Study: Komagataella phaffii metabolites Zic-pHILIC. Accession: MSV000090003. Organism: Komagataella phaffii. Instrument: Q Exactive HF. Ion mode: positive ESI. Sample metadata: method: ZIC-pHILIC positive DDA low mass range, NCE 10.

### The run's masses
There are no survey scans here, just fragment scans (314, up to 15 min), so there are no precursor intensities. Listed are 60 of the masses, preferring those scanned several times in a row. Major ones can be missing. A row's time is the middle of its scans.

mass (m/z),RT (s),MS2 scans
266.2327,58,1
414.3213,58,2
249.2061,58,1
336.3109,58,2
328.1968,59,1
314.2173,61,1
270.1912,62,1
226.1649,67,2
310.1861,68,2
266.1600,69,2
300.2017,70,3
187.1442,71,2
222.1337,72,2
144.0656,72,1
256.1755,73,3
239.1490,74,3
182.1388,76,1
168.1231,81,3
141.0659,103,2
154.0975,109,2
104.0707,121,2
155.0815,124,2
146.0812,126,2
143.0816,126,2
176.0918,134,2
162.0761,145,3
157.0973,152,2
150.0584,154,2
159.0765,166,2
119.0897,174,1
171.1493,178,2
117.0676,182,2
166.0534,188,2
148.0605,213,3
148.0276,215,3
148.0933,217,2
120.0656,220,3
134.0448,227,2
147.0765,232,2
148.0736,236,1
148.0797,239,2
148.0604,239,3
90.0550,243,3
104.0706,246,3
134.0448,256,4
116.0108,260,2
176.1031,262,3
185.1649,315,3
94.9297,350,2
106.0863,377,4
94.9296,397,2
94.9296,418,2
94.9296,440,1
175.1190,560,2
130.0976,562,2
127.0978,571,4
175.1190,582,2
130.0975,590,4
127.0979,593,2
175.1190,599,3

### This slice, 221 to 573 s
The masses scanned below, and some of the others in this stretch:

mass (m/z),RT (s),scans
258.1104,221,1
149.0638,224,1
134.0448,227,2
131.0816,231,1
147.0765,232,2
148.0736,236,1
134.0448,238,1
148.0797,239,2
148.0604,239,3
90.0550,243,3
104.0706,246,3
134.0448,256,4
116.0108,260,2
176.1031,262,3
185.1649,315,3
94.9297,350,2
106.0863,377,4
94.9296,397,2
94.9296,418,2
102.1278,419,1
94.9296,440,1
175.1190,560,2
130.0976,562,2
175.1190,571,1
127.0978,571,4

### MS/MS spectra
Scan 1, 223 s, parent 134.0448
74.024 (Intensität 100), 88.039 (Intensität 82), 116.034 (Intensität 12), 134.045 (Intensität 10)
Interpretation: [M+H]+ of C4H7NO4: Aspartic acid, NC(CC(=O)O)C(=O)O.
Structure candidates for C4H7NO4 [M+H]+, most likely first:
- Aspartic acid, NC(CC(=O)O)C(=O)O: 97%
- other: 3%
Peak assignments:
- 74.024 C2H4NO2+ (C2H4O2 lost)
- 88.039 C3H6NO2+ (CH2O2 lost)
- 116.034 C4H6NO3+ (H2O lost)
- 134.045 C4H8NO4+ precursor

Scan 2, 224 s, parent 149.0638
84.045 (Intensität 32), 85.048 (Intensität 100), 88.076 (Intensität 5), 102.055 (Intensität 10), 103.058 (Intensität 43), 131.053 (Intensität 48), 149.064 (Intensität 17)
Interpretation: Ion formula C5H10NO4+; adduct and structure open. The selected precursor is its M+1 isotope peak.

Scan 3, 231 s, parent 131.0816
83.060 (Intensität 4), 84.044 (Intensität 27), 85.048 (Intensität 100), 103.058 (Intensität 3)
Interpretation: Ion formula probably C5H11N2O2+. Much of the strong signal is not assigned to this ion.

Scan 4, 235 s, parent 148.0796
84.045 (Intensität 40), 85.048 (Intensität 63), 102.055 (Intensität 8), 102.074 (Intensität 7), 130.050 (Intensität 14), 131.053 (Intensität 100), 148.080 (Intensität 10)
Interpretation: Ion formula probably C5H11N2O3+. The selected precursor is its M+1 isotope peak.

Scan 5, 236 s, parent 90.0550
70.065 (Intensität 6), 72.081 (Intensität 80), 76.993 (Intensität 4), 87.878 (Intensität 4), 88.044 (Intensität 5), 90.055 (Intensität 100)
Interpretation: Ion formula C3H8NO2+; adduct and structure open. A better scan would help confirm this.

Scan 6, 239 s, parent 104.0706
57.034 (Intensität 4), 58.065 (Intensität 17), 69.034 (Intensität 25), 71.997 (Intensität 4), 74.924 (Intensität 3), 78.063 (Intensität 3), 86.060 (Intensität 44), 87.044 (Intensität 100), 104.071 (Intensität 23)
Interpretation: [M+H]+ of C4H9NO2, probably gamma-Aminobutyric acid, NCCCC(=O)O.
Structure candidates for C4H9NO2 [M+H]+, most likely first:
- gamma-Aminobutyric acid, NCCCC(=O)O: 74%
- other: 26%
Peak assignments:
- 58.065 C3H8N+ (CH2O2 lost)
- 69.034 C4H5O+ (H2O + NH3 lost)
- 86.060 C4H8NO+ (H2O lost)
- 87.044 C4H7O2+ (NH3 lost)
- 104.071 C4H10NO2+ precursor

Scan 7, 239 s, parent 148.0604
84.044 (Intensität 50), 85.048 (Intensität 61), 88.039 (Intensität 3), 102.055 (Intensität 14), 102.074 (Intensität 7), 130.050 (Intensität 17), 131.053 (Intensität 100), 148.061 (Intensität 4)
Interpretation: [M+H]+ of C5H9NO4, probably glutamic acid, NC(CCC(=O)O)C(=O)O. Much of the strong signal is not assigned to this ion.

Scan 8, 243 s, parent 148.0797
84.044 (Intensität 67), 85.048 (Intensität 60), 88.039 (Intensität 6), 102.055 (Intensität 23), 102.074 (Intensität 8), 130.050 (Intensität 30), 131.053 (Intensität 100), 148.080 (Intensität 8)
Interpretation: Losses from the precursor: NH3 to 131.053.

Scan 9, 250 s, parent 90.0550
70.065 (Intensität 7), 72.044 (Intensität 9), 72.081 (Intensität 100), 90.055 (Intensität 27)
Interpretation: Ion formula C3H8NO2+; adduct and structure open. Much of the strong signal is not assigned to this ion.

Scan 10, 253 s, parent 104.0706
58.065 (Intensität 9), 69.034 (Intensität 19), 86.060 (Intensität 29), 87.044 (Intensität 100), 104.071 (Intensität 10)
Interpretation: [M+H]+ of C4H9NO2, probably gamma-Aminobutyric acid, NCCCC(=O)O.
Structure candidates for C4H9NO2 [M+H]+, most likely first:
- gamma-Aminobutyric acid, NCCCC(=O)O: 75%
- other: 25%
Peak assignments:
- 58.065 C3H8N+ (CH2O2 lost)
- 69.034 C4H5O+ (H2O + NH3 lost)
- 86.060 C4H8NO+ (H2O lost)
- 87.044 C4H7O2+ (NH3 lost)
- 104.071 C4H10NO2+ precursor

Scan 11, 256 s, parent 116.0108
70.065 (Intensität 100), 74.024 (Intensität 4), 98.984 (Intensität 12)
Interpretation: Losses from the precursor: NH3 to 98.984.

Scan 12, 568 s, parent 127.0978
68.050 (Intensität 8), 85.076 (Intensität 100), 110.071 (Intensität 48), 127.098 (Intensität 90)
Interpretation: Likely formula C5H10N4 ([M+H]+, ion C5H11N4+). Likely class: Organonitrogen compounds.
Structure candidates for C5H10N4 [M+H]+, most likely first:
- 2-(3-cyanopropyl)guanidine, N#CCCCN=C(N)N: 49%
- 5,6-dihydro-1H-pyridazine-2-carboximidamide, N=C(N)N1C=CCCN1: 4%
- other: 47%
Peak assignments:
- 68.050 C4H6N+ (CH5N3 lost)
- 85.076 C4H9N2+ (CH2N2 lost)
- 110.071 C5H8N3+ (NH3 lost)
- 127.098 C5H11N4+ precursor

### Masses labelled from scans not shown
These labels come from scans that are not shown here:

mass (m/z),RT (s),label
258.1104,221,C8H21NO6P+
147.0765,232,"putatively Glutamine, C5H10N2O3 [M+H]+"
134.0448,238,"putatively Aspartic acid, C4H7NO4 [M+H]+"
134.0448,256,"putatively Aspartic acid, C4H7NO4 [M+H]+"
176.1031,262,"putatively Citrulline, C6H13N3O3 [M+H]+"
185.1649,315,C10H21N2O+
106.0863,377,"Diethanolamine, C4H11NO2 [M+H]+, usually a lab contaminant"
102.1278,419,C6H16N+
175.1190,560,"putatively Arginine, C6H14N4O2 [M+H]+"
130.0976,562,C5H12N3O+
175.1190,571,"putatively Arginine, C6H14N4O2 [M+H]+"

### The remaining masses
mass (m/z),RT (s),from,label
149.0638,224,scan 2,perhaps an isotope peak of C5H10NO4+
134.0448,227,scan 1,"Aspartic acid, C4H7NO4 [M+H]+"
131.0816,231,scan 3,tentatively C5H11N2O2+ (the spectrum may be mixed)
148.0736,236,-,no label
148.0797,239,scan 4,perhaps an isotope peak of C5H11N2O3+
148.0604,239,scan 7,"likely glutamic acid, C5H9NO4 [M+H]+ (the spectrum may be mixed)"
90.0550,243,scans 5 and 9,probably C3H8NO2+
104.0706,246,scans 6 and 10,"likely gamma-Aminobutyric acid, C4H9NO2 [M+H]+"
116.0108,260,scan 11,no label
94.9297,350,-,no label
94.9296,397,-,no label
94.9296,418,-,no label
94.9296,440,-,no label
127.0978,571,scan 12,probably C5H10N4 [M+H]+